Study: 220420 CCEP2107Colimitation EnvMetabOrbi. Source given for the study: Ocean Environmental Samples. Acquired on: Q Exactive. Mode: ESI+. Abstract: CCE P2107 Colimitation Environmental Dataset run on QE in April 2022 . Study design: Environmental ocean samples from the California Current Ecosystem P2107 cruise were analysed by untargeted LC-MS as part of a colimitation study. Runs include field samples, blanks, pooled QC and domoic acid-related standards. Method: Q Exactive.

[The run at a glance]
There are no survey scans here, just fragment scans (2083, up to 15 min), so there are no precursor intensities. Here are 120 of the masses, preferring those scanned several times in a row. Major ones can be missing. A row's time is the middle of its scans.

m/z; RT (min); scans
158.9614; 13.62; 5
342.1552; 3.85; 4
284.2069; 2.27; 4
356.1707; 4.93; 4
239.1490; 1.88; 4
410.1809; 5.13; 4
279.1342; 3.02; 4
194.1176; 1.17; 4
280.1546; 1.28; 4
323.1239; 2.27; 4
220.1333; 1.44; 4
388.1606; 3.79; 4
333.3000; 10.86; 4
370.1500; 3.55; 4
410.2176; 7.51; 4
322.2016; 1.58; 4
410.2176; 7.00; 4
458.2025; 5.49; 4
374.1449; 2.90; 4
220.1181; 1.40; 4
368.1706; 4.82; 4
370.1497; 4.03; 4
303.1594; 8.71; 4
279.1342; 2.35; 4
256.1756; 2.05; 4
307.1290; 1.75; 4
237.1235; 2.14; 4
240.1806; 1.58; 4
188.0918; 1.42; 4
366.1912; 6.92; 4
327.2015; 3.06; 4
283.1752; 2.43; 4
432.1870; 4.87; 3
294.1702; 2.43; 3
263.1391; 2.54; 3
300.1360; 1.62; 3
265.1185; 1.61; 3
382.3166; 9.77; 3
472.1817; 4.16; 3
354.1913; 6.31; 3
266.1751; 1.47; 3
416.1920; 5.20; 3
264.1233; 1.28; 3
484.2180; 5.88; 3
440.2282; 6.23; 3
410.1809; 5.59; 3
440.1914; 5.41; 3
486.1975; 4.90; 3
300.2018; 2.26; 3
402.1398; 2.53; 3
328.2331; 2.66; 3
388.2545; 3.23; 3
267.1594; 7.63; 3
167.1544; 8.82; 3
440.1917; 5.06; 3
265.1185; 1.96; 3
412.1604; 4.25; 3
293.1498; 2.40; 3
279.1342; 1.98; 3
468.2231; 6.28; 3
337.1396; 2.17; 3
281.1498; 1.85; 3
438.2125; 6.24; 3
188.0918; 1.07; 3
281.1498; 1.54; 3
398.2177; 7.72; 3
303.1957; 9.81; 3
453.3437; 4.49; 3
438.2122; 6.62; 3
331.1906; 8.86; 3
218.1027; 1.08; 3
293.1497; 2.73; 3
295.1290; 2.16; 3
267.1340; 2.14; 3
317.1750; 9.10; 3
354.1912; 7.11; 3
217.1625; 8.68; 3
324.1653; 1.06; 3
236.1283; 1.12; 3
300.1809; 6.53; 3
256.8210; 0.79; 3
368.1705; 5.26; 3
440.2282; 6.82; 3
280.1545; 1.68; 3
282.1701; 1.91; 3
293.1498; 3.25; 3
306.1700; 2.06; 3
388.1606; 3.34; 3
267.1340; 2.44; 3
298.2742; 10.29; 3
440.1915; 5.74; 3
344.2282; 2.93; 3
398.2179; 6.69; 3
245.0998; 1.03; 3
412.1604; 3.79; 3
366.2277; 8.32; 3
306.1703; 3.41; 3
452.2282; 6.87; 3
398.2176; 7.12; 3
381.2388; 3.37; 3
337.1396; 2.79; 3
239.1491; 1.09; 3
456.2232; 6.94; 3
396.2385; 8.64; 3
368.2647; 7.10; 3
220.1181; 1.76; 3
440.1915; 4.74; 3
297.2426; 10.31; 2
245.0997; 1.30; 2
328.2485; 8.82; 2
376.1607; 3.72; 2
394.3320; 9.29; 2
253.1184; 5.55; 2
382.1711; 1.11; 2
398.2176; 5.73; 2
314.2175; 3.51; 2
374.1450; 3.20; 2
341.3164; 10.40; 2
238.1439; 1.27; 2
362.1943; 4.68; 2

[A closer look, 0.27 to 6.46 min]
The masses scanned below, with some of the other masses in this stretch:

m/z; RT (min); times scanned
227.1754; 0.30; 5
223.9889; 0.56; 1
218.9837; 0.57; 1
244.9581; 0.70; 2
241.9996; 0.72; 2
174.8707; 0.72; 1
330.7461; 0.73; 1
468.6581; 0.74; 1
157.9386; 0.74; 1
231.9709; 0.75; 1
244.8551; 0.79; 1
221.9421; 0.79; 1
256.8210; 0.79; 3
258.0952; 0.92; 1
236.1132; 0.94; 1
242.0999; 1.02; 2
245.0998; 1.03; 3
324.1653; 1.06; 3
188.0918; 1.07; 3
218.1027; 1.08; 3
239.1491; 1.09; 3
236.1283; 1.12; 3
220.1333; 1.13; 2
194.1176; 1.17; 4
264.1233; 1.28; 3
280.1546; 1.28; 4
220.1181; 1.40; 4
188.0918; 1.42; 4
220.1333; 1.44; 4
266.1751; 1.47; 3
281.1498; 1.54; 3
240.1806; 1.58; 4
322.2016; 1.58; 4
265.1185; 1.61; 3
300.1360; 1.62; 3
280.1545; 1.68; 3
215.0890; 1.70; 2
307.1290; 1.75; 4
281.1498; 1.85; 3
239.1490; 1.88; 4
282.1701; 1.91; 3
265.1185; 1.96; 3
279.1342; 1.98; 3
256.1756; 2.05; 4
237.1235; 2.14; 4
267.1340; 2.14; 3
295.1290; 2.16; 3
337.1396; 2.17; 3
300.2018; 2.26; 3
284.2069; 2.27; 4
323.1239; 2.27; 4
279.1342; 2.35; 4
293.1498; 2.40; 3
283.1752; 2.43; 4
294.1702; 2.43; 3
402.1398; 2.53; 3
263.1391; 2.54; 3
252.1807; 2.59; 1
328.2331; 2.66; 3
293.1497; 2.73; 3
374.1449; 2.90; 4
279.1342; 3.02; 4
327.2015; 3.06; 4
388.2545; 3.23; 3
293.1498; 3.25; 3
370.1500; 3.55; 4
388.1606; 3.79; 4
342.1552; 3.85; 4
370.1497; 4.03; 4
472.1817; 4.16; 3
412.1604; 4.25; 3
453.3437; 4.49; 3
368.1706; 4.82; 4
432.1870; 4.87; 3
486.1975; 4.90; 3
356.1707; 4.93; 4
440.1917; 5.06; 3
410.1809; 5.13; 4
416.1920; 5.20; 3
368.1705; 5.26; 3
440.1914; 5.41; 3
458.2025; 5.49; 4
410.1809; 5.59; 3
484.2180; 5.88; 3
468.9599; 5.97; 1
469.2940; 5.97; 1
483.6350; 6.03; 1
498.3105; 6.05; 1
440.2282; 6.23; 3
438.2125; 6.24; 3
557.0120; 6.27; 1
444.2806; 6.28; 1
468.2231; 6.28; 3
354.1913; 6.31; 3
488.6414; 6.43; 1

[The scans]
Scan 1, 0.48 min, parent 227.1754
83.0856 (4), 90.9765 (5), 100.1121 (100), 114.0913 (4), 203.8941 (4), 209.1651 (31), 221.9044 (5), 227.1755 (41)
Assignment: [M+H]+ of C12H22N2O2; best candidate, uncertain: 1,8-diazacyclotetradecane-2,7-dione, O=C1CCCCC(=O)NCCCCCCN1. Confidence 0.64.
Ranked candidates for C12H22N2O2 [M+H]+: 1,8-diazacyclotetradecane-2,7-dione, O=C1CCCCC(=O)NCCCCCCN1 (0.64); none of these (0.36)
Peak formulas, by exact mass: 83.0856 C6H11+ (C6H12N2O2 lost); 100.1121 C6H14N+ (C6H9NO2 lost); 209.1651 C12H21N2O+ (H2O lost); 227.1755 precursor

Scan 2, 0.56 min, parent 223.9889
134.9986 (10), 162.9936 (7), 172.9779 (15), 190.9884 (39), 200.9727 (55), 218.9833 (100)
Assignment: Reads as metal adduct ion. Confidence 0.58.

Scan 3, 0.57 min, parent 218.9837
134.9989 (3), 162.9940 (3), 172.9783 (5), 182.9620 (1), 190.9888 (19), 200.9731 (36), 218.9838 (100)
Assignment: Reads as inorganic or metal-containing ion. This scan alone may not settle the call. Confidence 0.78.

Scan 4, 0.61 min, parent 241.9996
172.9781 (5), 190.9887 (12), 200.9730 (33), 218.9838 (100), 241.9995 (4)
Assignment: Reads as inorganic or metal-containing ion. Confidence 0.80.

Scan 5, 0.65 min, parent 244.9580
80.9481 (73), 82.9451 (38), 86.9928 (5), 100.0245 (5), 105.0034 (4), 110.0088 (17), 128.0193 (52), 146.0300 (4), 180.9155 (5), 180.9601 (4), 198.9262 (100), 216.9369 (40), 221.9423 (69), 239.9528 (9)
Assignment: Reads as inorganic or metal-containing ion. Confidence 0.80.

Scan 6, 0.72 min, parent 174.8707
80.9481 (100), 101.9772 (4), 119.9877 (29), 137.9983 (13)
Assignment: Reads as inorganic or metal-containing ion. Confidence 0.80.

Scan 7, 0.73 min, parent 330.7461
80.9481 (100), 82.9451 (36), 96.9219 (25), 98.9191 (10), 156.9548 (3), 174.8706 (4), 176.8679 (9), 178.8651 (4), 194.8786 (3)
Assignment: Reads as inorganic or metal-containing ion. Confidence 0.80.

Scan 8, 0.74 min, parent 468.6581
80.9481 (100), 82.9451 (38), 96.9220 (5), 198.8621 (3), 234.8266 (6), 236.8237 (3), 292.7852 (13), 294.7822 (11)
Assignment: Reads as inorganic or metal-containing ion. Confidence 0.80.

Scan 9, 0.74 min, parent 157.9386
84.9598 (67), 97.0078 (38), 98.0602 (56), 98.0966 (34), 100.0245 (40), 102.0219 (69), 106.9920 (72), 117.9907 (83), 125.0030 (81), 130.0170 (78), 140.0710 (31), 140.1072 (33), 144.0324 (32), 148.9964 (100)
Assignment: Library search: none. No confident formula.

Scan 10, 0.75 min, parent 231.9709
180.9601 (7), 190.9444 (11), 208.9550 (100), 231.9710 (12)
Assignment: Reads as inorganic or metal-containing ion. Confidence 0.80.

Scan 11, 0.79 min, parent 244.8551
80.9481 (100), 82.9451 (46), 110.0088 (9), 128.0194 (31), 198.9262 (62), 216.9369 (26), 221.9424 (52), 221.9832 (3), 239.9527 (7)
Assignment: Reads as inorganic or metal-containing ion. Confidence 0.80.

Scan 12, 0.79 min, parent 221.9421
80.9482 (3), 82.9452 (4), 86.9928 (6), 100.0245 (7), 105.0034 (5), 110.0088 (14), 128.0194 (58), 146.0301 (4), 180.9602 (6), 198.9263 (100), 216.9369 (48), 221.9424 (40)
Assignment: Reads as metal adduct ion. Confidence 0.58.

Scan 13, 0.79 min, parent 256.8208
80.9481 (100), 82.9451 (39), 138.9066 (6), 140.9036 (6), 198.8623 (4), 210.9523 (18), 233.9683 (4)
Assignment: Reads as inorganic or metal-containing ion. Confidence 0.80.

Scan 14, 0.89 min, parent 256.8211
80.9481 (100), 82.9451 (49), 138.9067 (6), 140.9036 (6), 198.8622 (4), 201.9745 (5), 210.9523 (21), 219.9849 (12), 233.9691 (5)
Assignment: Reads as inorganic or metal-containing ion. Confidence 0.80.

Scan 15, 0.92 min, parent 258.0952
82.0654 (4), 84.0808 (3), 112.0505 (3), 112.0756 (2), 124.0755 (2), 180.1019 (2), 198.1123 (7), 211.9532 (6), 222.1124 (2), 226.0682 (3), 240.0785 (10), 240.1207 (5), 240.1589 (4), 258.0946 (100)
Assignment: Ion formula probably C9H17NNaO6+. Another ion of the same compound would help confirm this.

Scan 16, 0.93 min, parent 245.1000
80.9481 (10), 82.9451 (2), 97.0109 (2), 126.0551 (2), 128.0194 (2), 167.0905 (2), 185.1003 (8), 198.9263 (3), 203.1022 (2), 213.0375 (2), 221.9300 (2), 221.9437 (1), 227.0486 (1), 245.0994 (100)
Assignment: Ion formula probably C9H18NaO6+. This spectrum alone may not be enough to confirm it.

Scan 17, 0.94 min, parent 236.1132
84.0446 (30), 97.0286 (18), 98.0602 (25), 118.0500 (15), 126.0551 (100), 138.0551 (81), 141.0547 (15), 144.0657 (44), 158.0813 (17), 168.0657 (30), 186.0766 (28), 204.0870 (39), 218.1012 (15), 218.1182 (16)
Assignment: Likely Methyl 2-acetamido-2-deoxy-glucopyranoside, COC1OC(CO)C(O)C(O)C1NC(C)=O or a close isomer (C9H17NO6, [M+H]+). Confidence 0.75. Class: Organooxygen compounds.
Peak formulas, by exact mass: 84.0446 C4H6NO+ (C5H12O5 lost); 97.0286 C5H5O2+; 98.0602 C5H8NO+ (C4H10O5 lost); 118.0500 C4H8NO3+ (C5H10O3 lost); 126.0551 C6H8NO2+; 138.0551 C7H8NO2+; 141.0547 C7H9O3+; 144.0657 C6H10NO3+ (C3H8O3 lost); 158.0813 C7H12NO3+ (C2H6O3 lost); 168.0657 C8H10NO3+; 186.0766 C8H12NO4+; 204.0870 C8H14NO5+ (CH4O lost)

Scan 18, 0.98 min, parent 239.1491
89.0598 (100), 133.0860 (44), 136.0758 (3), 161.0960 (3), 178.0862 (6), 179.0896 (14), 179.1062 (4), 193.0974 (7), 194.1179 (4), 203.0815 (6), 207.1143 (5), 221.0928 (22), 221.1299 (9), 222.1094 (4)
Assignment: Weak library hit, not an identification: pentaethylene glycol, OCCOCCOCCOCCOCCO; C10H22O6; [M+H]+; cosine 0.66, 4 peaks. Ranked ion formulas (unconfirmed): C10H23O6+ 0.55. Top candidate: [M+H]+ of C10H22O6. Assuming C10H23O6+: peaks explained: 133.0860 C6H13O3+, 89.0598 C4H9O2+.

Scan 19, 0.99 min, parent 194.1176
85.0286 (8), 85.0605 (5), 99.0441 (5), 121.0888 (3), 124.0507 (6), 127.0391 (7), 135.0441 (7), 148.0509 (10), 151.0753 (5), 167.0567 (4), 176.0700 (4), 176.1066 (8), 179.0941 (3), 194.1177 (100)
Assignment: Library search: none. No confident formula. Neutral losses: H2O to 176.1066, C3H9N to 135.0441. Low-mass fragments fit 124.0507 C5H6N3O+, 99.0441 C5H7O2+, 85.0286 C4H5O2+.

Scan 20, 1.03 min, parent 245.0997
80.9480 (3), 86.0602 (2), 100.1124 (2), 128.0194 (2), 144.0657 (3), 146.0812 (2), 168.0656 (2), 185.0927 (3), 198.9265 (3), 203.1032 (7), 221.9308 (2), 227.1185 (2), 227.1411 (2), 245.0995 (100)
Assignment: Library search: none. No confident formula. Low-mass fragments fit 168.0656 C8H10NO3+, 86.0602 C4H8NO+.

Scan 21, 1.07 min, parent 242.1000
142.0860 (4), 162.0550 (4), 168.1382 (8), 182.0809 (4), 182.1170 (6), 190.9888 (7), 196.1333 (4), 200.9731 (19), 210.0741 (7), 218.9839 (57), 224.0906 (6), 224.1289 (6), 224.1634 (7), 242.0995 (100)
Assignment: Ion formula C9H17NNaO5+; adduct and structure open. Another ion of the same compound would help confirm this.

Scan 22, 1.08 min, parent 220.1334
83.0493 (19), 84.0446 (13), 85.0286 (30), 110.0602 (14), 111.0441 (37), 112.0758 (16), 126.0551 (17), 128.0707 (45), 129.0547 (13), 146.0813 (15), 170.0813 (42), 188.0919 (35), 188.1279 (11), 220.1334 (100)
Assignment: Ion C13H18NO2+, likely [M+H]+ of C13H17NO2; structure open. Confidence 0.79.
Peak formulas, by exact mass: 83.0493 C5H7O+ (C8H11NO lost); 84.0446 C4H6NO+ (C9H12O lost); 85.0286 C4H5O2+ (C9H13N lost); 110.0602 C6H8NO+ (C7H10O lost); 111.0441 C6H7O2+ (C7H11N lost); 112.0758 C6H10NO+ (C7H8O lost); 126.0551 C6H8NO2+ (C7H10 lost); 128.0707 C6H10NO2+ (C7H8 lost); 220.1334 precursor

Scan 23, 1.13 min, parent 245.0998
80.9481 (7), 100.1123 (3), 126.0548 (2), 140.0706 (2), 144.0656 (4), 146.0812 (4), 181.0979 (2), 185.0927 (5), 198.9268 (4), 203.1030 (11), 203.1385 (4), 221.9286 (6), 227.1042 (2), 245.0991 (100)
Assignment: Ion formula probably C9H18NaO6+. This spectrum alone may not be enough to confirm it.

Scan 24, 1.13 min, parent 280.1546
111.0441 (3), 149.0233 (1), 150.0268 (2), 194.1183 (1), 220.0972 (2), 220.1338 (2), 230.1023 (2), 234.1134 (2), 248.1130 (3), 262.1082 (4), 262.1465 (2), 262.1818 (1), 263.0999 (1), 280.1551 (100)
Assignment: Ion formula probably C15H22NO4+. Confidence 0.77.
Peak formulas, by exact mass: 111.0441 C6H7O2+ (C9H15NO2 lost); 149.0233 C8H5O3+ (C7H17NO lost); 194.1183 C11H16NO2+ (C4H6O2 lost); 220.0972 C12H14NO3+ (C3H8O lost); 220.1338 C13H18NO2+ (C2H4O2 lost); 234.1134 C13H16NO3+ (C2H6O lost); 280.1551 precursor

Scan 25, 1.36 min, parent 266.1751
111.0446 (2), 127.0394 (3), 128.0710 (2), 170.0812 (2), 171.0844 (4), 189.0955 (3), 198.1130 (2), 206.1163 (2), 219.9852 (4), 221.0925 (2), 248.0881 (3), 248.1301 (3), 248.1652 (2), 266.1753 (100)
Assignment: Ion formula probably C15H24NO3+.

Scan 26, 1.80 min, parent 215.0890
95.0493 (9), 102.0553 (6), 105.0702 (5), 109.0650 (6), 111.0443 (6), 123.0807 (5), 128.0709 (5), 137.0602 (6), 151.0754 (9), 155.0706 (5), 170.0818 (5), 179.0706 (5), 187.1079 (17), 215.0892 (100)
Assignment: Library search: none. No confident formula. Low-mass fragments fit 170.0818 C8H12NO3+, 105.0702 C8H9+.

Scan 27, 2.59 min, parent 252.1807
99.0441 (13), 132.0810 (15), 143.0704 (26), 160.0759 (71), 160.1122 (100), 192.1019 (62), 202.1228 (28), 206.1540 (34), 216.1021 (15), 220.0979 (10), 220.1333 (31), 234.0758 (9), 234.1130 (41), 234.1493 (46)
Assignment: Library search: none. No confident formula.

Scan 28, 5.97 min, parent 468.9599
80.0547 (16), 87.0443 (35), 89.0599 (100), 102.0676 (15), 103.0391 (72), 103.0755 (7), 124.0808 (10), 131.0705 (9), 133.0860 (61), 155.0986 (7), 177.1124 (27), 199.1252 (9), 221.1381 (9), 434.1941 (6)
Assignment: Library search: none. No confident formula. Low-mass fragments fit 133.0860 C6H13O3+, 131.0705 C6H11O3+, 103.0755 C5H11O2+, 103.0391 C4H7O3+, 89.0599 C4H9O2+, 87.0443 C4H7O2+.

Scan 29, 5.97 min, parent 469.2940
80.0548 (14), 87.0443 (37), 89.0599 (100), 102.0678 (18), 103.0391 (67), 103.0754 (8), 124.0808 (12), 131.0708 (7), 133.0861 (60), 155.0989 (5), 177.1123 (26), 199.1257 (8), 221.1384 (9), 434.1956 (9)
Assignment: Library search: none. No confident formula. Low-mass fragments fit 133.0861 C6H13O3+, 131.0708 C6H11O3+, 103.0754 C5H11O2+, 103.0391 C4H7O3+, 89.0599 C4H9O2+, 87.0443 C4H7O2+.

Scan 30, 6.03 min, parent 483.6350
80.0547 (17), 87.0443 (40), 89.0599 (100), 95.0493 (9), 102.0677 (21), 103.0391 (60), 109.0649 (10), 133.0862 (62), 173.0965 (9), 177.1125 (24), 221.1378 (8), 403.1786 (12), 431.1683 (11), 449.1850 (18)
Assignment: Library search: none. No confident formula. Low-mass fragments fit 133.0862 C6H13O3+, 109.0649 C7H9O+, 103.0391 C4H7O3+, 95.0493 C6H7O+, 89.0599 C4H9O2+, 87.0443 C4H7O2+.

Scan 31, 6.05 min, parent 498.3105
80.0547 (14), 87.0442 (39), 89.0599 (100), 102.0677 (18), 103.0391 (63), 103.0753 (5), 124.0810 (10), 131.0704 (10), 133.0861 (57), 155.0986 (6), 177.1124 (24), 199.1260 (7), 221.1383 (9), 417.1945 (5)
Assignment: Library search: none. No confident formula. Low-mass fragments fit 133.0861 C6H13O3+, 131.0704 C6H11O3+, 103.0753 C5H11O2+, 103.0391 C4H7O3+, 89.0599 C4H9O2+, 87.0442 C4H7O2+.

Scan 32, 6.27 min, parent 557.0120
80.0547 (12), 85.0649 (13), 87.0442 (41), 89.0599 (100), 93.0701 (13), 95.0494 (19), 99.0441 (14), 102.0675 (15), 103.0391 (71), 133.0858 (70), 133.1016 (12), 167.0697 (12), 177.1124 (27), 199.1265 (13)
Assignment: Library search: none. Ranked ion formulas (unconfirmed): C14H21O19S2+ 0.11. Low-mass fragments fit 133.1016 C10H13+, 133.0858 C6H13O3+, 103.0391 C4H7O3+, 99.0441 C5H7O2+, 95.0494 C6H7O+, 93.0701 C7H9+, 89.0599 C4H9O2+, 87.0442 C4H7O2+, 85.0649 C5H9O+.

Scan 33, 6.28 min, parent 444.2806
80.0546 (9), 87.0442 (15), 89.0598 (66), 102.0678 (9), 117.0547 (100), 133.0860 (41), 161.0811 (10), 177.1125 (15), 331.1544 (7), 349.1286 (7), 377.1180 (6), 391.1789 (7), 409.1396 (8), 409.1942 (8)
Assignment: Ion formula probably C19H42NO10+. This spectrum alone may not be enough to confirm it. Confidence 0.71.
Peak formulas, by exact mass: 87.0442 C4H7O2+; 89.0598 C4H9O2+; 117.0547 C5H9O3+; 133.0860 C6H13O3+; 161.0811 C7H13O4+; 177.1125 C8H17O4+

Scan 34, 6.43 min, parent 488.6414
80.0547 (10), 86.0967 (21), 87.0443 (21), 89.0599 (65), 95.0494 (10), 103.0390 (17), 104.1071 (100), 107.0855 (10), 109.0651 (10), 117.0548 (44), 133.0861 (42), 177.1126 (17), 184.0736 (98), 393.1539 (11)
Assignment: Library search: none. No confident formula. Low-mass fragments fit 133.0861 C6H13O3+, 117.0548 C5H9O3+, 109.0651 C7H9O+, 107.0855 C8H11+, 104.1071 C5H14NO+, 103.0390 C4H7O3+, 95.0494 C6H7O+, 89.0599 C4H9O2+, 87.0443 C4H7O2+, 86.0967 C5H12N+.

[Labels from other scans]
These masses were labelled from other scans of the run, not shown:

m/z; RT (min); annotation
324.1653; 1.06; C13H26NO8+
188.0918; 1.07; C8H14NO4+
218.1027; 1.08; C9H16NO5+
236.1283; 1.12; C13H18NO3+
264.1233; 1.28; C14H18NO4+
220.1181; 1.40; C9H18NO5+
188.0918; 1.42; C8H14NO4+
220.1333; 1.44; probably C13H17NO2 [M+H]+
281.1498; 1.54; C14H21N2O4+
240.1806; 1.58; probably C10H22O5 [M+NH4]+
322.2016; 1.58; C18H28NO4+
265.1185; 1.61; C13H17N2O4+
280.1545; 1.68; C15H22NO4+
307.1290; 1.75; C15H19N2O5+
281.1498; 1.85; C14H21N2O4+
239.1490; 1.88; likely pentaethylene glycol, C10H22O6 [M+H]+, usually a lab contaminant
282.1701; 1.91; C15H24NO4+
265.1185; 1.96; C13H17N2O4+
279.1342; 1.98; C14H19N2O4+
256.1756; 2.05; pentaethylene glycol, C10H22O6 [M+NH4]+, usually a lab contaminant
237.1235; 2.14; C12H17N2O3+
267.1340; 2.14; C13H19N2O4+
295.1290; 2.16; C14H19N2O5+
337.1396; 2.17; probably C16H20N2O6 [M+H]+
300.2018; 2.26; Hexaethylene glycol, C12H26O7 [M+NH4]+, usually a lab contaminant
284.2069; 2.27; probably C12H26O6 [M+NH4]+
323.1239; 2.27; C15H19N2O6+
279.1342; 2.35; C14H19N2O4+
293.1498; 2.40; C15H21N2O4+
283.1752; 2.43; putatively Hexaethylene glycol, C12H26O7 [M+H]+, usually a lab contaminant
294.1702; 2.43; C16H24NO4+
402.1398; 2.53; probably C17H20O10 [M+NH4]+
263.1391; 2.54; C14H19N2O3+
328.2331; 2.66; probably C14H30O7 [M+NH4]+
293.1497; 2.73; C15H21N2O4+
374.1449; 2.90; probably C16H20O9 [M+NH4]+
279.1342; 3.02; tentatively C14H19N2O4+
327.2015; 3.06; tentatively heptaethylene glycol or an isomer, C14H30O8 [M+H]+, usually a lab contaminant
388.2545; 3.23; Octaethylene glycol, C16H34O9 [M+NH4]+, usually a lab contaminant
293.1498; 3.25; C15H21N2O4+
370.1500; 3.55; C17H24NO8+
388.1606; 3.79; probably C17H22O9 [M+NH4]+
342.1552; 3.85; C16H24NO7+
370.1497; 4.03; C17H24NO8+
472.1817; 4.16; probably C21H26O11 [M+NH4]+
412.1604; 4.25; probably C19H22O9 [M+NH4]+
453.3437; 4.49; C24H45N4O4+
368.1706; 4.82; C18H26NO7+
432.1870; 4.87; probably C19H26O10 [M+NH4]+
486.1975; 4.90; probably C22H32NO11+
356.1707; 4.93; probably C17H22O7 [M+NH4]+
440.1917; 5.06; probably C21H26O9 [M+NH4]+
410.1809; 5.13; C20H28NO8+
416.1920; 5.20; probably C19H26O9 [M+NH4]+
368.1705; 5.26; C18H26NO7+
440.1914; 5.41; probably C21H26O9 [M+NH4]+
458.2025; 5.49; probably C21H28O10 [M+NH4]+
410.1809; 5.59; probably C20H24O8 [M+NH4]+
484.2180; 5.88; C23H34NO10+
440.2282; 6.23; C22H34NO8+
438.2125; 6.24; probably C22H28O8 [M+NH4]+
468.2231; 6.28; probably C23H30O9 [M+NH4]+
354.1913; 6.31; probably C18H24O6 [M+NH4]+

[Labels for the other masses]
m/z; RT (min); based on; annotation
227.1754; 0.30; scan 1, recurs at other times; tentatively 1,8-diazacyclotetradecane-2,7-dione, C12H22N2O2 [M+H]+, usually a lab contaminant (perhaps background, or a peak's tail)
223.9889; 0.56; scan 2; probably a metal adduct ion
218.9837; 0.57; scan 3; probably an inorganic or metal-containing ion
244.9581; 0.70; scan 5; probably an inorganic or metal-containing ion
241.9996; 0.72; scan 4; probably an inorganic or metal-containing ion
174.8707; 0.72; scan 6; probably an inorganic or metal-containing ion
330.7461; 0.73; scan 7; probably an inorganic or metal-containing ion
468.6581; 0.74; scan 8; probably an inorganic or metal-containing ion
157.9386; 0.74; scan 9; unassigned
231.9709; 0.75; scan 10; probably an inorganic or metal-containing ion
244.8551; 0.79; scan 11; probably an inorganic or metal-containing ion
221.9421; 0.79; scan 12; probably a metal adduct ion
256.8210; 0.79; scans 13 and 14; probably an inorganic or metal-containing ion
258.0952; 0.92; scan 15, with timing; probably [M+Na]+ of the molecule that gives 236.1132 (likely Methyl 2-acetamido-2-deoxy-glucopyranoside or an isomer)
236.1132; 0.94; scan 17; likely Methyl 2-acetamido-2-deoxy-glucopyranoside or an isomer, C9H17NO6 [M+H]+
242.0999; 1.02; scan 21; probably C9H17NNaO5+
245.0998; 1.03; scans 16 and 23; tentatively C9H18NaO6+
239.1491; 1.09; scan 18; unassigned
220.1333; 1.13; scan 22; probably C13H17NO2 [M+H]+
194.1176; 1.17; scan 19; unassigned
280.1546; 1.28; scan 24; tentatively C15H22NO4+
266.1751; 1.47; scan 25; tentatively C15H24NO3+
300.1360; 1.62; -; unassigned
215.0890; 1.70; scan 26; unassigned
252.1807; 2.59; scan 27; unassigned
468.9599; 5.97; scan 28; unassigned
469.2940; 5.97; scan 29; unassigned
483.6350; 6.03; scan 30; unassigned
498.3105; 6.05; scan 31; unassigned
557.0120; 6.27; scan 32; unassigned
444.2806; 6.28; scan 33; tentatively C19H42NO10+
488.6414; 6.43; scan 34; unassigned

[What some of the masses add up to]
- At 0.94 min, 2 masses probably come from one molecule, likely Methyl 2-acetamido-2-deoxy-glucopyranoside or an isomer (C9H17NO6): 236.1132 [M+H]+ and 258.0952 [M+Na]+.